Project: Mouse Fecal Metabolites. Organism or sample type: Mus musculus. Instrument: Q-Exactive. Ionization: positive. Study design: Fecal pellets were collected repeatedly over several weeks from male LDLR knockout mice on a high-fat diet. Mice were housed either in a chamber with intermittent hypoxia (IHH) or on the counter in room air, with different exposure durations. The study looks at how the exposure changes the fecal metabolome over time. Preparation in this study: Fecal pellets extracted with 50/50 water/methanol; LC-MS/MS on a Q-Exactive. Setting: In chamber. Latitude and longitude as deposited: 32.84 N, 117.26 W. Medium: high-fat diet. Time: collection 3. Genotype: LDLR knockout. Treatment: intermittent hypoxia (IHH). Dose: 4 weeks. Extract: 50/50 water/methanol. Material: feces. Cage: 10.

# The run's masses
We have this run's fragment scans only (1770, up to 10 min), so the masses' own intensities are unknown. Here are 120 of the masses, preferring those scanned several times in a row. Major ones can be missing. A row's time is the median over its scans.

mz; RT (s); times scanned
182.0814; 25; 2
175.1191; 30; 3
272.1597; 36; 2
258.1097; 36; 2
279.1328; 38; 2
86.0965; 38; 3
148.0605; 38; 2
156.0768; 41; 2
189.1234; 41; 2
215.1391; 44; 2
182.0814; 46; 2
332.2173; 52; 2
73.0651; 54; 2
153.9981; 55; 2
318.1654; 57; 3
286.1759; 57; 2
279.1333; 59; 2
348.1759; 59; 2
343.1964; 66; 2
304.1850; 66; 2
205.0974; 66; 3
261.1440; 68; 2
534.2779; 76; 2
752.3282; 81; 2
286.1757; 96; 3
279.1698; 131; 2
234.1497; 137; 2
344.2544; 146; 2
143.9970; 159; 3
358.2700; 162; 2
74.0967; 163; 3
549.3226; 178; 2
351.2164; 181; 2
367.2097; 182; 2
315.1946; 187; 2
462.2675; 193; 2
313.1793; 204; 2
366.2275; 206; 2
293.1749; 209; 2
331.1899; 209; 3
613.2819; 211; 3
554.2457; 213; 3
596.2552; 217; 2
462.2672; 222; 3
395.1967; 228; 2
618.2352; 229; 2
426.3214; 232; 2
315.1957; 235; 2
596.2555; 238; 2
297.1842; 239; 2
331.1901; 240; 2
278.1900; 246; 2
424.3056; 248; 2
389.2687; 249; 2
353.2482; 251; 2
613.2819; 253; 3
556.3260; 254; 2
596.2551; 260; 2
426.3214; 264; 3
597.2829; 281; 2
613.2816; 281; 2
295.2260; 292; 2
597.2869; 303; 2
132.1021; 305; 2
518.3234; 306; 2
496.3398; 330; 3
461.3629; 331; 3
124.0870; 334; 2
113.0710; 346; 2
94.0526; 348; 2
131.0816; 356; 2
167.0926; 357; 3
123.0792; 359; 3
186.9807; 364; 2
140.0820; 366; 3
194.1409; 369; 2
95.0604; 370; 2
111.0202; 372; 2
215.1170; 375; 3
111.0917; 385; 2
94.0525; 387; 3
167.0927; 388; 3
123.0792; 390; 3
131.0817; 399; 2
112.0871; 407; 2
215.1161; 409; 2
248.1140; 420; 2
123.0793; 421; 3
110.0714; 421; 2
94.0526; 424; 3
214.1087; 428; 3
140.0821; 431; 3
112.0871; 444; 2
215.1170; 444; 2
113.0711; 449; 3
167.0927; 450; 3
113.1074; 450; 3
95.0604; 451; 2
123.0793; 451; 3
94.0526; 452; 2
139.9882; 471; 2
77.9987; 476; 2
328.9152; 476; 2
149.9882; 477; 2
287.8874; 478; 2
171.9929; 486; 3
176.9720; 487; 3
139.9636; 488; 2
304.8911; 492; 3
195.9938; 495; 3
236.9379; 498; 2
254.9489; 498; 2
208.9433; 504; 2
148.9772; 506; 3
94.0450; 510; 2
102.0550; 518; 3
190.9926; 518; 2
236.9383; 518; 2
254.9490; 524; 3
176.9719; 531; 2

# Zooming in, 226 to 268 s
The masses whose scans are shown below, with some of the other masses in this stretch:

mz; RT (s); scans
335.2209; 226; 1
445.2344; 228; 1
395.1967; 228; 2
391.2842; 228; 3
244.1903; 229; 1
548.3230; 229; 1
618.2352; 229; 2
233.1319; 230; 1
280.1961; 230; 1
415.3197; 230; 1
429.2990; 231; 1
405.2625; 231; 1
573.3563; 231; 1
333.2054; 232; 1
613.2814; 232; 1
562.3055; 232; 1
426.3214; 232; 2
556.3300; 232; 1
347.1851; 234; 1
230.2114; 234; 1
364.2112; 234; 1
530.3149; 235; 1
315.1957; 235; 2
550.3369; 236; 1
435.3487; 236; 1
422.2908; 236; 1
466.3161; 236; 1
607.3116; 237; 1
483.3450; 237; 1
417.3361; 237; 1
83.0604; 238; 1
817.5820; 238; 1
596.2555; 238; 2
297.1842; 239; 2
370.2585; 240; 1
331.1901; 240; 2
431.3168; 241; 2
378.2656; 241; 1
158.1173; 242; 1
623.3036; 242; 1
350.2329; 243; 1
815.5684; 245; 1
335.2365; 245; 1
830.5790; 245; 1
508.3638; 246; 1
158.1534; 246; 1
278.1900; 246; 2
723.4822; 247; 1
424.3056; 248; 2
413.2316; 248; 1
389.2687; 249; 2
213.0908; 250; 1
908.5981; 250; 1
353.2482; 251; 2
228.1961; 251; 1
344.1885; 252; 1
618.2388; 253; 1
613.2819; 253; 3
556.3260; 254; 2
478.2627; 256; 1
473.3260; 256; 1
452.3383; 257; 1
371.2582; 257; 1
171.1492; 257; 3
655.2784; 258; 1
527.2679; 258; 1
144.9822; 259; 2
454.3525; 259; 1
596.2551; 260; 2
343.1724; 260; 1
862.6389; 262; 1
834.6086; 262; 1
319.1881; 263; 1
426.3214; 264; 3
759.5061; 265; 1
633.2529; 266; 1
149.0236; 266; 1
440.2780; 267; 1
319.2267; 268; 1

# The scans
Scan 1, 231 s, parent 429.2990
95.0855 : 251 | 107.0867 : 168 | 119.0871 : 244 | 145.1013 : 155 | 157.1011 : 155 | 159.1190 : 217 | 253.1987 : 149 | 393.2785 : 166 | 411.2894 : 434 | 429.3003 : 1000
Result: The ion is C27H41O4+. This scan alone may not settle the call.

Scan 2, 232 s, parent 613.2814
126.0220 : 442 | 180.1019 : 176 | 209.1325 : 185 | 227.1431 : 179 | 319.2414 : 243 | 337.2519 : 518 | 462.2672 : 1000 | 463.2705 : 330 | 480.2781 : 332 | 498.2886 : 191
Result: Tentatively 3-Sulfocholyltaurine, CC(CCC(=O)NCCS(=O)(=O)O)C1CCC2C3C(O)CC4CC(OS(=O)(=O)O)CCC4(C)C3CC(O)C12C or a related isomer (C26H45NO10S2, [M+NH4]+). (p = 0.52). Class: Steroids and steroid derivatives.
Possible structures for C26H45NO10S2 [M+NH4]+ (probability): 3-Sulfocholyltaurine, CC(CCC(=O)NCCS(=O)(=O)O)C1CCC2C3C(O)CC4CC(OS(=O)(=O)O)CCC4(C)C3CC(O)C12C: 28%; CC(CCC(=O)NCCS(=O)(=O)O)C1CCC2C3C(OS(=O)(=O)O)CC4CC(O)CCC4(C)C3CC(O)C12C: 14%; CC(CCC(=O)NCCS(=O)(=O)O)C1CCC2C3C(O)CC4CC(O)CCC4(C)C3CC(OS(=O)(=O)O)C12C (in silico): 3%; none of these: 55%
Assigned peaks: 126.0220 C2H8NO3S+; 180.1019 C10H14NO2+; 227.1431 C16H19O+; 462.2672 C22H40NO9+; 498.2886 C23H48NO6S2+

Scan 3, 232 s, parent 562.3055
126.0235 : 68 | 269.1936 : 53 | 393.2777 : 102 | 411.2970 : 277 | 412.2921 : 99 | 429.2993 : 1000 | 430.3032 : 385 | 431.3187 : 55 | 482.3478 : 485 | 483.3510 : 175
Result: Tentative composition C27H48NO9S+. This scan alone may not settle the call.

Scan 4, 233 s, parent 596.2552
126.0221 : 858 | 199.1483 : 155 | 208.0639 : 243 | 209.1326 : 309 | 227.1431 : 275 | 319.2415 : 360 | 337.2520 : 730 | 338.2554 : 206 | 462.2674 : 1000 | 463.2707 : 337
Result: Tentatively 3-Sulfocholyltaurine, CC(CCC(=O)NCCS(=O)(=O)O)C1CCC2C3C(O)CC4CC(OS(=O)(=O)O)CCC4(C)C3CC(O)C12C or a related isomer (C26H45NO10S2, [M+H]+). (p = 0.52). Class: Steroids and steroid derivatives.
Possible structures for C26H45NO10S2 [M+H]+ (probability): 3-Sulfocholyltaurine, CC(CCC(=O)NCCS(=O)(=O)O)C1CCC2C3C(O)CC4CC(OS(=O)(=O)O)CCC4(C)C3CC(O)C12C: 40%; CC(CCC(=O)NCCS(=O)(=O)O)C1CCC2C3C(OS(=O)(=O)O)CC4CC(O)CCC4(C)C3CC(O)C12C: 13%; CC(CCC(=O)NCCS(=O)(=O)O)C1CCC2C3C(OS(=O)(=O)O)C(O)C4CC(O)CCC4(C)C3CCC12C: 6%; none of these: 41%
Assigned peaks: 126.0221 C2H8NO3S+; 199.1483 C15H19+; 208.0639 C7H14NO4S+; 209.1326 C16H17+; 227.1431 C16H19O+; 319.2415 C24H31+; 337.2520 C24H33O+; 462.2674 C22H40NO9+

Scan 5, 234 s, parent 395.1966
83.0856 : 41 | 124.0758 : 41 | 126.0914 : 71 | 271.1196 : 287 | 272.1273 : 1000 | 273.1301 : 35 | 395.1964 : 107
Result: Tentative composition C23H27N2O4+. (p = 0.59).
Assigned peaks: 83.0856 C6H11+; 124.0758 C7H10NO+; 126.0914 C7H12NO+; 271.1196 C16H17NO3+•; 272.1273 C16H18NO3+; 395.1964 C23H27N2O4+ (precursor)

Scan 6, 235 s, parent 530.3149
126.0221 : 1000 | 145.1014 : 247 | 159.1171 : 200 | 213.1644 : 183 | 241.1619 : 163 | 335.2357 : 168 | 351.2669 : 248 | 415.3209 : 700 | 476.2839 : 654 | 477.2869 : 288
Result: Tentative composition C27H48NO7S+. (p = 0.71). Class: Steroids and steroid derivatives.
Possible structures for C27H47NO7S [M+H]+ (probability): CC(CCCC(=O)NCCS(=O)(=O)O)C1CCC2C3C(O)CC4CC(O)CCC4(C)C3CC(O)C12C (in silico): 14%; none of these: 86%
Assigned peaks: 126.0221 C2H8NO3S+; 145.1014 C11H13+; 159.1171 C12H15+; 213.1644 C16H21+; 241.1619 C14H25OS+; 335.2357 C24H31O+; 351.2669 C25H35O+; 476.2839 C27H42NO4S+

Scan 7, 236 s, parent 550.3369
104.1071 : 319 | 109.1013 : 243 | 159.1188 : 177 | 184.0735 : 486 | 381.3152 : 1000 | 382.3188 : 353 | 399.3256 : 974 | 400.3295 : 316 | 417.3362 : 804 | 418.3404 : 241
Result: By mass alone: 109.1013 C8H13+, 104.1071 C5H14NO+. No formula scored well. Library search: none.

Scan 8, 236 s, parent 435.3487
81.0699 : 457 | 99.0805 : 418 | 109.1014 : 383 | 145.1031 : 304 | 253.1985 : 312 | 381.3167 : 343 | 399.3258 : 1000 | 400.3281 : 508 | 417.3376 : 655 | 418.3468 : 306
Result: Likely Latimerol, CC(CCCC(CO)CO)C1CCC2C3C(O)CC4CC(O)CCC4(C)C3CC(O)C12C or a close isomer (C27H48O5, [M+H-H2O]+). (p = 0.81). Class: Steroids and steroid derivatives.
Assigned peaks: 81.0699 C6H9+; 99.0805 C6H11O+; 109.1014 C8H13+; 381.3167 C27H41O+; 399.3258 C27H43O2+; 417.3376 C27H45O3+; 418.3468 C27H46O3+•

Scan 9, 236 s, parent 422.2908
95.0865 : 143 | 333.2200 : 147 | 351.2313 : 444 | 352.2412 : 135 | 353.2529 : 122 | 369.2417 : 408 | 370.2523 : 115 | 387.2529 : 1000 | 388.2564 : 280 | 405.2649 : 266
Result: Tentatively 3a-7,12-diketo-cholanic-acid, CC(CCC(=O)O)C1CCC2C3C(=O)CC4CC(O)CCC4(C)C3CC(=O)C12C or a related isomer (C24H36O5, [M+NH4]+). (p = 0.64). Class: Steroids and steroid derivatives.
Possible structures for C24H36O5 [M+NH4]+ (probability): 3a-7,12-diketo-cholanic-acid, CC(CCC(=O)O)C1CCC2C3C(=O)CC4CC(O)CCC4(C)C3CC(=O)C12C: 33%; 3alpha-Hydroxy-1,7-dioxo-5beta-cholan-24-oic Acid, CC(CCC(=O)O)C1CCC2C3C(=O)CC4CC(O)CC(=O)C4(C)C3CCC12C: 5%; CC(CCC(=O)O)C1CCC2C3CC(=O)C4CC(=O)CCC4(C)C3CC(O)C12C: 3%; none of these: 59%
Assigned peaks: 95.0865 C7H11+; 333.2200 C24H29O+; 351.2313 C24H31O2+; 352.2412 C24H32O2+•; 369.2417 C24H33O3+; 370.2523 C24H34O3+•; 387.2529 C24H35O4+; 405.2649 C24H37O5+

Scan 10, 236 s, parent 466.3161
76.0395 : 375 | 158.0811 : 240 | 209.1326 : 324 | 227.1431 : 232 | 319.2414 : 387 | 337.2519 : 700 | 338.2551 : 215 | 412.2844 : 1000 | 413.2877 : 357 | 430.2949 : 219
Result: C26H43NO6, seen as [M+H]+. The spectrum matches glycocholic acid, CC(CCC(=O)NCC(=O)O)C1CCC2C3C(O)CC4CC(O)CCC4(C)C3CC(O)C12C (MSI level 2). Belongs to Steroids and steroid derivatives.
Assigned peaks: 76.0395 C2H6NO2+; 158.0811 C7H12NO3+; 209.1326 C16H17+; 227.1431 C16H19O+; 319.2414 C24H31+; 337.2519 C24H33O+; 412.2844 C26H38NO3+; 430.2949 C26H40NO4+

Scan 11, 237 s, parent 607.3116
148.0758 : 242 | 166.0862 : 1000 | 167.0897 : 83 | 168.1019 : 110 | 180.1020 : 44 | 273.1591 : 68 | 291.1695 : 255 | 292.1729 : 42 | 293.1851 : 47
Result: Tentative composition C33H43N4O7+. (p = 0.88). Class: Tetrapyrroles and derivatives.
Assigned peaks: 148.0758 C9H10NO+; 166.0862 C9H12NO2+; 168.1019 C9H14NO2+; 180.1020 C10H14NO2+; 273.1591 C16H21N2O2+; 291.1695 C16H23N2O3+; 293.1851 C16H25N2O3+

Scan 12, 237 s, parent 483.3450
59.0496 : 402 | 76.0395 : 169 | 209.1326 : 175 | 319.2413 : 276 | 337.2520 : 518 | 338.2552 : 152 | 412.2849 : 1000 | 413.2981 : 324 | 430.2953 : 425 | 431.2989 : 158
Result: Appears at about the same time as scan 10, and the two masses fit one molecule, C26H43NO6, as [M+H]+ there and [M+NH4]+ here. Formula C26H43NO6, ion [M+NH4]+. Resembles glycocholic acid (C(CC(=O)NCC(=O)O)C(C)C1CCC2C3C(O)CC4CC(O)CCC4(C)C3CC(O)C12C) but not peak for peak; possibly an isomer. Class: Lipids and lipid-like molecules / Steroids and steroid derivatives.
Assigned peaks: 76.0395 C2H6NO2+; 209.1326 C16H17+; 319.2413 C24H31+; 337.2520 C24H33O+; 412.2849 C26H38NO3+; 430.2953 C26H40NO4+

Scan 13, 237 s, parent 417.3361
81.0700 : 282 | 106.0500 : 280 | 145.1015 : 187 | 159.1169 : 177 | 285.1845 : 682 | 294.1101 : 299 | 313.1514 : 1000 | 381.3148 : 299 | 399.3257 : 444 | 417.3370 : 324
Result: Appears at about the same time as scan 8, and the two masses fit one molecule, C27H48O5, as [M+H-H2O]+ there and [M+H-2H2O]+ here. So this ion is probably C27H45O3+.

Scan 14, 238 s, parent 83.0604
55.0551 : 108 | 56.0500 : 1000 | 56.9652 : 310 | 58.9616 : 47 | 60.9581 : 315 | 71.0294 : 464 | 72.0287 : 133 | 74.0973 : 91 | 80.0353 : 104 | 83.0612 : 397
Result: The ion is C4H7N2+. This scan alone may not settle the call.

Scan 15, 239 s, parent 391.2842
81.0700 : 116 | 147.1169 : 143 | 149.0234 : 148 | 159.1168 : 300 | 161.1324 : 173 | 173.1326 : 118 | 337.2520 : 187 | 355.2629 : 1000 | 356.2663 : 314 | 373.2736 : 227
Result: Likely cholic acid, CC(CCC(=O)O)C1CCC2C3C(O)CC4CC(O)CCC4(C)C3CC(O)C12C or a close isomer (C24H40O5, [M+H-H2O]+). (p = 0.74). Class: Steroids and steroid derivatives.
Possible structures (probability): cholic acid, CC(CCC(=O)O)C1CCC2C3C(O)CC4CC(O)CCC4(C)C3CC(O)C12C as [M+H-H2O]+: 35%; CC(CCC(=O)O)C1CCC2C3CCC4CC(O)CCC4(C)C34OC4CC12C as [M+H]+: 4%; 3beta-Hydroxy-11-oxo-5beta-cholan-24-oic Acid, CC(CCC(=O)O)C1CCC2C3CCC4CC(O)CCC4(C)C3C(=O)CC12C as [M+H]+: 4%; CC(CCC(=O)O)C1CCC2C3C(O)CC4CC(O)CCC4(C)C3C(O)CC12C as [M+H-H2O]+: 4%; 3alpha,12alpha,15alpha-Trihydroxy-5beta-cholan-24-oic Acid, CC(CCC(=O)O)C1CC(O)C2C3CCC4CC(O)CCC4(C)C3CC(O)C12C as [M+H-H2O]+: 4%; none of these: 49%
Assigned peaks: 81.0700 C6H9+; 147.1169 C11H15+; 149.0234 C8H5O3+; 159.1168 C12H15+; 161.1324 C12H17+; 173.1326 C13H17+; 337.2520 C24H33O+; 355.2629 C24H35O2+; 373.2736 C24H37O3+

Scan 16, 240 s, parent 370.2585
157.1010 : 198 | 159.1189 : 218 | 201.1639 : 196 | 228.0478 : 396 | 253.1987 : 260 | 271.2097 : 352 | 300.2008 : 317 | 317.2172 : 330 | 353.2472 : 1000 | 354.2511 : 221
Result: The ion is C20H36NO5+. This scan alone may not settle the call.

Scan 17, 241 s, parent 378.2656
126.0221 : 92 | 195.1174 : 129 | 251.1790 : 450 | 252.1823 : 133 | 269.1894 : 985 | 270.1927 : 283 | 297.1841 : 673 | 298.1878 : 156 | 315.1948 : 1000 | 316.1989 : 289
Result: Likely formula C22H32O4 ([M+NH4]+, ion C22H36NO4+). (p = 0.85). Class: Prenol lipids.
Assigned peaks: 195.1174 C15H15+; 251.1790 C19H23+; 269.1894 C19H25O+; 297.1841 C20H25O2+; 315.1948 C20H27O3+

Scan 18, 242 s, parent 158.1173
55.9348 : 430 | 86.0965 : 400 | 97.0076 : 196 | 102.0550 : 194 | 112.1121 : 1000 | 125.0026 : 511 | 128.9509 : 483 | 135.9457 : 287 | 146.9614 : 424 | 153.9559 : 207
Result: Likely formula C8H15NO2 ([M+H]+, ion C8H16NO2+). Much of the strong signal is not assigned to this ion.

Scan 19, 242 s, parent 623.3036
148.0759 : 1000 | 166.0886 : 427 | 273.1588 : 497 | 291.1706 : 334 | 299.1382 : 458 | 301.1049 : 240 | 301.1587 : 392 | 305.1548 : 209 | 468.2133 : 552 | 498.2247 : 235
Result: Tentative composition C33H43N4O8+. This scan alone may not settle the call. (p = 0.69).
Assigned peaks: 148.0759 C9H10NO+; 273.1588 C16H21N2O2+; 291.1706 C16H23N2O3+; 299.1382 C17H19N2O3+; 301.1049 C12H17N2O7+; 305.1548 C21H21O2+; 468.2133 C25H30N3O6+

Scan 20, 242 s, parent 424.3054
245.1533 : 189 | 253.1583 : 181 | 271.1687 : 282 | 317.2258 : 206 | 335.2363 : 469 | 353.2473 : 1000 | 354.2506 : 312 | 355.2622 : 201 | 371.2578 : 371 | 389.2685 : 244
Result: Tentatively 7-Ketodeoxycholic acid, CC(CCC(=O)O)C1CCC2C3C(=O)CC4CC(O)CCC4(C)C3CC(O)C12C (C24H38O5, [M+NH4]+). (p = 0.66). Class: Steroids and steroid derivatives.
Possible structures for C24H38O5 [M+NH4]+ (probability): 7-Ketodeoxycholic acid, CC(CCC(=O)O)C1CCC2C3C(=O)CC4CC(O)CCC4(C)C3CC(O)C12C: 66%; none of these: 34%
Assigned peaks: 335.2363 C24H31O+; 353.2473 C24H33O2+; 371.2578 C24H35O3+; 389.2685 C24H37O4+

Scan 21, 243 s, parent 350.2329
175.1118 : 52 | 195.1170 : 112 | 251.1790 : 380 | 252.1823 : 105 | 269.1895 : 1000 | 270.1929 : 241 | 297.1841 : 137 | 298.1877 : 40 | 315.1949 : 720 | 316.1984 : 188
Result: Tentatively CC(C)(O)c1ccc2c(c1)C(O)CC1C(C)(C(=O)O)CCCC21C or a related isomer (C20H28O4, [M+NH4]+). (p = 0.65).
Possible structures for C20H28O4 [M+NH4]+ (probability): CC(C)(O)c1ccc2c(c1)C(O)CC1C(C)(C(=O)O)CCCC21C: 28%; CC(CO)c1ccc2c(c1)C(O)CC1C(C)(C(=O)O)CCCC21C: 12%; 1beta,7beta-Dihydroxydehydroabietic acid, CC(C)c1ccc2c(c1)C(O)CC1C(C)(C(=O)O)CCC(O)C21C: 5%; CC(C)(O)c1ccc2c(c1)CCC1C(C)(C(=O)O)CCC(O)C21C: 3%; CC(O)(CO)c1ccc2c(c1)CCC1C(C)(C(=O)O)CCCC21C: 3%; none of these: 49%
Assigned peaks: 175.1118 C12H15O+; 251.1790 C19H23+; 269.1895 C19H25O+; 297.1841 C20H25O2+; 315.1949 C20H27O3+

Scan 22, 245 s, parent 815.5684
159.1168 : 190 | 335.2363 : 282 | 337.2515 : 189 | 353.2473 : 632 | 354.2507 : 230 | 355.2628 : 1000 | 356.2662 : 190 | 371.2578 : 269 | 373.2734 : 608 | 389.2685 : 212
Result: By mass alone: 159.1168 C12H15+. No formula scored well. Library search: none.

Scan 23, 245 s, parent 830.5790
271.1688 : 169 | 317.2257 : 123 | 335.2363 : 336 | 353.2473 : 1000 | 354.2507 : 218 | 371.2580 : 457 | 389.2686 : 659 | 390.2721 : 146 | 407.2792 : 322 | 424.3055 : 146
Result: Appears at about the same time as scan 20, and together they fit one molecule, C24H38O5, as [M+NH4]+ there and [2M+NH4]+ here. Going by this scan only: Likely 3-Dehydrocholic acid, CC(CCC(=O)O)C1CCC2C3C(O)CC4CC(=O)CCC4(C)C3CC(O)C12C or a close isomer (C24H38O5, [2M+NH4]+). (p = 0.77). Class: Steroids and steroid derivatives. Another ion of the same compound would help confirm this.
Assigned peaks: 271.1688 C18H23O2+; 317.2257 C24H29+; 335.2363 C24H31O+; 353.2473 C24H33O2+; 371.2580 C24H35O3+; 389.2686 C24H37O4+; 407.2792 C24H39O5+; 424.3055 C24H42NO5+

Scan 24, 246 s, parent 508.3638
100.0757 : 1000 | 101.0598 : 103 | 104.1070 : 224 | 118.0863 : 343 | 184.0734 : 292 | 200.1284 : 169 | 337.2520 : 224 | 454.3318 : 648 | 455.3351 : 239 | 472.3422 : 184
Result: Tentatively Val-CA, CC(C)C(NC(=O)CCC(C)C1CCC2C3C(O)CC4CC(O)CCC4(C)C3CC(O)C12C)C(=O)O or a related isomer (C29H49NO6, [M+H]+). (p = 0.58). Class: Steroids and steroid derivatives.
Assigned peaks: 100.0757 C5H10NO+; 101.0598 C5H9O2+; 104.1070 C5H14NO+; 118.0863 C5H12NO2+; 200.1284 C10H18NO3+; 454.3318 C29H44NO3+; 472.3422 C29H46NO4+

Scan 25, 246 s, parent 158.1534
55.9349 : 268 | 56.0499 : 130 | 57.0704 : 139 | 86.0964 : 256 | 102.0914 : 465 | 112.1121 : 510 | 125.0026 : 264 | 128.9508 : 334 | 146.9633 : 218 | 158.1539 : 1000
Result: Likely formula C9H19NO ([M+H]+, ion C9H20NO+).

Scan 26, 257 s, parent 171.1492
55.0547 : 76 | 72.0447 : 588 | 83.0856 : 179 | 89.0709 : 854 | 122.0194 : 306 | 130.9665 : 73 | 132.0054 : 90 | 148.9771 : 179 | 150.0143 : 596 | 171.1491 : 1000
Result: Tentatively 3-Cyclohexyl-1,1-dimethylurea, CN(C)C(=O)NC1CCCCC1 (C9H18N2O, [M+H]+). (p = 0.62).
Possible structures for C9H18N2O [M+H]+ (probability): 3-Cyclohexyl-1,1-dimethylurea, CN(C)C(=O)NC1CCCCC1: 62%; none of these: 38%
Assigned peaks: 55.0547 C4H7+; 72.0447 C3H6NO+; 83.0856 C6H11+; 89.0709 C3H9N2O+; 171.1491 C9H19N2O+ (precursor)

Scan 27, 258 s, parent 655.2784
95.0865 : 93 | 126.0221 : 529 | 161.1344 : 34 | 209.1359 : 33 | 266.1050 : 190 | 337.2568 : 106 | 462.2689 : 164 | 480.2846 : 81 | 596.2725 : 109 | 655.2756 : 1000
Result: By mass alone: 95.0865 C7H11+. No formula scored well. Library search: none.

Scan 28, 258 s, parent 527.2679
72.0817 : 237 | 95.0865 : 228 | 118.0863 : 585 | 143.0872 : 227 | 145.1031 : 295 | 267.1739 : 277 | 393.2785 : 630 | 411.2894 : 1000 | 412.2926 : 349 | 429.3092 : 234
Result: Tentative composition C27H43O8S+. This scan alone may not settle the call.

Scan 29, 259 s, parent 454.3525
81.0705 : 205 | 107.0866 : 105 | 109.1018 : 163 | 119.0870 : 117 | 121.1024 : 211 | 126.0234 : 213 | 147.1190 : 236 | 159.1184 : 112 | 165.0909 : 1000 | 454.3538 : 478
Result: Likely formula C26H44O5 ([M+NH4]+, ion C26H48NO5+). (p = 0.71).
Possible structures for C26H44O5 [M+NH4]+ (probability): COC(C(C)O)C(C)C1OC1(C)CC(C)C=CC=C(C)C1OC(CC(C)=O)CCC1C: 18%; COC(=O)CC1CCC(C)C(C(C)=CC=CC(C)CC(C)=CC(C)C(OC)C(C)O)O1: 11%; Xestin A, CC=CC=CCCCCCCCCCCCCCC1(OC)C=CC(CC(=O)OC)OO1: 9%; none of these: 62%
Assigned peaks: 81.0705 C6H9+; 107.0866 C8H11+; 109.1018 C8H13+; 165.0909 C10H13O2+; 454.3538 C26H48NO5+ (precursor)

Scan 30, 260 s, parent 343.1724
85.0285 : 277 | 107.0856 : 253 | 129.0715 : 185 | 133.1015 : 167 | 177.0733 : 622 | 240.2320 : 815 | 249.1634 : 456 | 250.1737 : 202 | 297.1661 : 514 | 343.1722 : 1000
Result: Tentative composition C21H27O2S+. (p = 0.58).
Assigned peaks: 85.0285 C4H5O2+; 107.0856 C8H11+; 133.1015 C10H13+; 177.0733 C11H13S+; 249.1634 C19H21+; 297.1661 C20H25S+; 343.1722 C21H27O2S+ (precursor)

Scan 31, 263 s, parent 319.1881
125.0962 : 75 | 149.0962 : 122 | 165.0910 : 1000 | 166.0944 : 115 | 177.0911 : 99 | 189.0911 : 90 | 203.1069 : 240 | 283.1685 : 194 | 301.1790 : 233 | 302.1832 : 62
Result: Likely formula C19H26O4 ([M+H]+, ion C19H27O4+). (p = 0.85).
Possible structures for C19H26O4 [M+H]+ (probability): Cc1c(C)c2c(c(C)c1O)C=CC(C)(CCCC(C)C(=O)O)O2 (in silico): 12%; none of these: 88%
Assigned peaks: 125.0962 C8H13O+; 149.0962 C10H13O+; 165.0910 C10H13O2+; 177.0911 C11H13O2+; 189.0911 C12H13O2+; 203.1069 C13H15O2+; 283.1685 C19H23O2+; 301.1790 C19H25O3+

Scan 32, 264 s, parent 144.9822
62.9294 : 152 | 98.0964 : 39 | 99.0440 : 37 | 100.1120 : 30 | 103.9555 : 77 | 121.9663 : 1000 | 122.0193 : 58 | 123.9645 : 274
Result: Reads as inorganic or metal-containing ion. (p = 0.80)

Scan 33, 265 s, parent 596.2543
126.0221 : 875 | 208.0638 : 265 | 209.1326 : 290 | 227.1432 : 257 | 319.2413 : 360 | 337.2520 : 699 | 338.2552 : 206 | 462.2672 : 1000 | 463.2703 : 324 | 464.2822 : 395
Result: Tentatively 3-Sulfocholyltaurine, CC(CCC(=O)NCCS(=O)(=O)O)C1CCC2C3C(O)CC4CC(OS(=O)(=O)O)CCC4(C)C3CC(O)C12C or a related isomer (C26H45NO10S2, [M+H]+). (p = 0.52). Class: Steroids and steroid derivatives.
Possible structures for C26H45NO10S2 [M+H]+ (probability): 3-Sulfocholyltaurine, CC(CCC(=O)NCCS(=O)(=O)O)C1CCC2C3C(O)CC4CC(OS(=O)(=O)O)CCC4(C)C3CC(O)C12C: 18%; CC(CCC(=O)NCCS(=O)(=O)O)C1CCC2C3C(OS(=O)(=O)O)CC4CC(O)CCC4(C)C3CC(O)C12C: 9%; CC(CCC(=O)NCCS(=O)(=O)O)C1CCC2C3C(OS(=O)(=O)O)C(O)C4CC(O)CCC4(C)C3CCC12C: 5%; none of these: 68%
Assigned peaks: 126.0221 C2H8NO3S+; 208.0638 C7H14NO4S+; 209.1326 C16H17+; 227.1432 C16H19O+; 319.2413 C24H31+; 337.2520 C24H33O+; 462.2672 C22H40NO9+

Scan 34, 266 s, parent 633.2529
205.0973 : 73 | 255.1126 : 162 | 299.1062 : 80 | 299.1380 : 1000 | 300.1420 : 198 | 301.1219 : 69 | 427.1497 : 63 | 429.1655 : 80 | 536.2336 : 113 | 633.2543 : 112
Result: Tentative composition C33H37N4O9+. (p = 0.54).
Assigned peaks: 205.0973 C11H13N2O2+; 255.1126 C15H15N2O2+; 299.1062 C21H15O2+; 299.1380 C17H19N2O3+; 301.1219 C21H17O2+; 427.1497 C22H23N2O7+; 429.1655 C22H25N2O7+; 633.2543 C33H37N4O9+ (precursor)

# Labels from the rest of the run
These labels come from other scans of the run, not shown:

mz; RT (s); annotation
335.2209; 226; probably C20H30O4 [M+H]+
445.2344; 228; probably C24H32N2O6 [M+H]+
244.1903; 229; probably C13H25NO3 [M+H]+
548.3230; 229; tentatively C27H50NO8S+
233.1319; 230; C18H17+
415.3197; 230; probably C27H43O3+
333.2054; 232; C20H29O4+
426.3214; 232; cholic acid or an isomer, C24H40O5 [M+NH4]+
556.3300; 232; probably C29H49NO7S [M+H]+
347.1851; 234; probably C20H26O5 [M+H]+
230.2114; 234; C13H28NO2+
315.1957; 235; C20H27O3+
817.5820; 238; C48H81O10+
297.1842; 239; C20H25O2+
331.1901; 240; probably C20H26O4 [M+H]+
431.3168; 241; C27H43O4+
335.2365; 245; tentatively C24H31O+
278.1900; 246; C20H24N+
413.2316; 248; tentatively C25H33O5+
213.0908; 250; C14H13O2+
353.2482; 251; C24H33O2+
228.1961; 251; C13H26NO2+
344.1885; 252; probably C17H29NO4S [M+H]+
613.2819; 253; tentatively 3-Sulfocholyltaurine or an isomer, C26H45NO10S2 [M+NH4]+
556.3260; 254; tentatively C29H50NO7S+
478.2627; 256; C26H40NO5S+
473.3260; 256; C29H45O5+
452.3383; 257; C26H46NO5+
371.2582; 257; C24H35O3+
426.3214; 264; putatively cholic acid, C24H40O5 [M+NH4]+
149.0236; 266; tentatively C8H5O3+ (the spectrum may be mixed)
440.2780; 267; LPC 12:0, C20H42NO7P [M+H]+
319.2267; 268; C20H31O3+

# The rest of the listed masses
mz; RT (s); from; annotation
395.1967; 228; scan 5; tentatively C23H27N2O4+
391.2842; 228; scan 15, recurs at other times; likely cholic acid or an isomer, C24H40O5 [M+H-H2O]+ (perhaps background, or a peak's tail)
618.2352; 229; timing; probably [M+Na]+ of the molecule that gives 613.2814 (tentatively 3-Sulfocholyltaurine or an isomer)
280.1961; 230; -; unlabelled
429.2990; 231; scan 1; probably C27H41O4+
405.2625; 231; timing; probably [M+H]+ of the molecule that gives 422.2908 (tentatively 3a-7,12-diketo-cholanic-acid or an isomer)
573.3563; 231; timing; probably [M+NH4]+ of the molecule that gives 556.3300 (C29H49NO7S)
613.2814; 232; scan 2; tentatively 3-Sulfocholyltaurine or an isomer, C26H45NO10S2 [M+NH4]+
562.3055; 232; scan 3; tentatively C27H48NO9S+
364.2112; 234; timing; probably [M+NH4]+ of the molecule that gives 347.1851 (C20H26O5)
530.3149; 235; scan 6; tentatively C27H48NO7S+
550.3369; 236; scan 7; unlabelled
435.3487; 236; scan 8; likely Latimerol or an isomer, C27H48O5 [M+H-H2O]+
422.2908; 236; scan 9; tentatively 3a-7,12-diketo-cholanic-acid or an isomer, C24H36O5 [M+NH4]+
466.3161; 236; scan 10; putatively glycocholic acid, C26H43NO6 [M+H]+
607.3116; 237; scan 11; tentatively C33H43N4O7+
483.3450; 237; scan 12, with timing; probably [M+NH4]+ of the molecule that gives 466.3161 (putatively glycocholic acid)
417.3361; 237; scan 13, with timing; probably [M+H-2H2O]+ of the molecule that gives 435.3487 (likely Latimerol or an isomer)
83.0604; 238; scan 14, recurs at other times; probably C4H7N2+ (perhaps background, or a peak's tail)
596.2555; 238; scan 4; tentatively 3-Sulfocholyltaurine or an isomer, C26H45NO10S2 [M+H]+
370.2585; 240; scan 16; probably C20H36NO5+
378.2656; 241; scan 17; probably C22H32O4 [M+NH4]+
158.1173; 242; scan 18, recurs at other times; probably C8H15NO2 [M+H]+ (the spectrum may be mixed) (perhaps background, or a peak's tail)
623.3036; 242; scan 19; tentatively C33H43N4O8+
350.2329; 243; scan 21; tentatively CC(C)(O)c1ccc2c(c1)C(O)CC1C(C)(C(=O)O)CCCC21C or an isomer, C20H28O4 [M+NH4]+
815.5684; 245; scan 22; unlabelled
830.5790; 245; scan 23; likely 3-Dehydrocholic acid or an isomer, C24H38O5 [2M+NH4]+
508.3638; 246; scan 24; tentatively Val-CA or an isomer, C29H49NO6 [M+H]+
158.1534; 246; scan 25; probably C9H19NO [M+H]+
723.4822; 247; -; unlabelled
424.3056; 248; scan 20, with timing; tentatively 7-Ketodeoxycholic acid, C24H38O5 [M+NH4]+, though it may just be [M+NH4]+ of the molecule that gives 830.5790 (likely 3-Dehydrocholic acid or an isomer)
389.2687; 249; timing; probably [M+H-H2O]+ of the molecule that gives 830.5790 (likely 3-Dehydrocholic acid or an isomer)
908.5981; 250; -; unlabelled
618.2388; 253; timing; probably [M+Na]+ of the molecule that gives 613.2819 (tentatively 3-Sulfocholyltaurine or an isomer)
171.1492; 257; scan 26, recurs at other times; tentatively 3-Cyclohexyl-1,1-dimethylurea, C9H18N2O [M+H]+ (perhaps background, or a peak's tail)
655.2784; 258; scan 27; unlabelled
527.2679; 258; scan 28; tentatively C27H43O8S+
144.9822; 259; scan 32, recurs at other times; probably an inorganic or metal-containing ion (perhaps background, or a peak's tail)
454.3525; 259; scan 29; probably C26H44O5 [M+NH4]+
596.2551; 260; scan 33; tentatively 3-Sulfocholyltaurine or an isomer, C26H45NO10S2 [M+H]+
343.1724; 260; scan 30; tentatively C21H27O2S+
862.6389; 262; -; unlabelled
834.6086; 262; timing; probably [2M+NH4]+ of the molecule that gives 426.3214 (putatively cholic acid)
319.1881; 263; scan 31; probably C19H26O4 [M+H]+
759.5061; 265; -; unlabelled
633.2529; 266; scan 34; tentatively C33H37N4O9+

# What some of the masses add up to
- At 232 s, 2 masses probably come from one molecule, tentatively 3-Sulfocholyltaurine or an isomer (C26H45NO10S2): 613.2814 [M+NH4]+ and 618.2352 [M+Na]+.
- At 232 s, 2 masses probably come from one molecule, C29H49NO7S: 556.3300 [M+H]+ and 573.3563 [M+NH4]+.
- At 234 s, 2 masses probably come from one molecule, C20H26O5: 347.1851 [M+H]+ and 364.2112 [M+NH4]+.
- At 236 s, 2 masses probably come from one molecule, likely Latimerol or an isomer (C27H48O5): 435.3487 [M+H-H2O]+ and 417.3361 [M+H-2H2O]+.
- At 236 s, 2 masses probably come from one molecule, tentatively 3a-7,12-diketo-cholanic-acid or an isomer (C24H36O5): 422.2908 [M+NH4]+ and 405.2625 [M+H]+.
- At 236 s, 2 masses probably come from one molecule, putatively glycocholic acid (C26H43NO6): 466.3161 [M+H]+ and 483.3450 [M+NH4]+.
- At 245 s, 2 masses probably come from one molecule, likely 3-Dehydrocholic acid or an isomer (C24H38O5): 830.5790 [2M+NH4]+ and 389.2687 [M+H-H2O]+.
- At 253 s, 2 masses probably come from one molecule, tentatively 3-Sulfocholyltaurine or an isomer (C26H45NO10S2): 613.2819 [M+NH4]+ and 618.2388 [M+Na]+.
- At 264 s, 2 masses probably come from one molecule, putatively cholic acid (C24H40O5): 426.3214 [M+NH4]+ and 834.6086 [2M+NH4]+.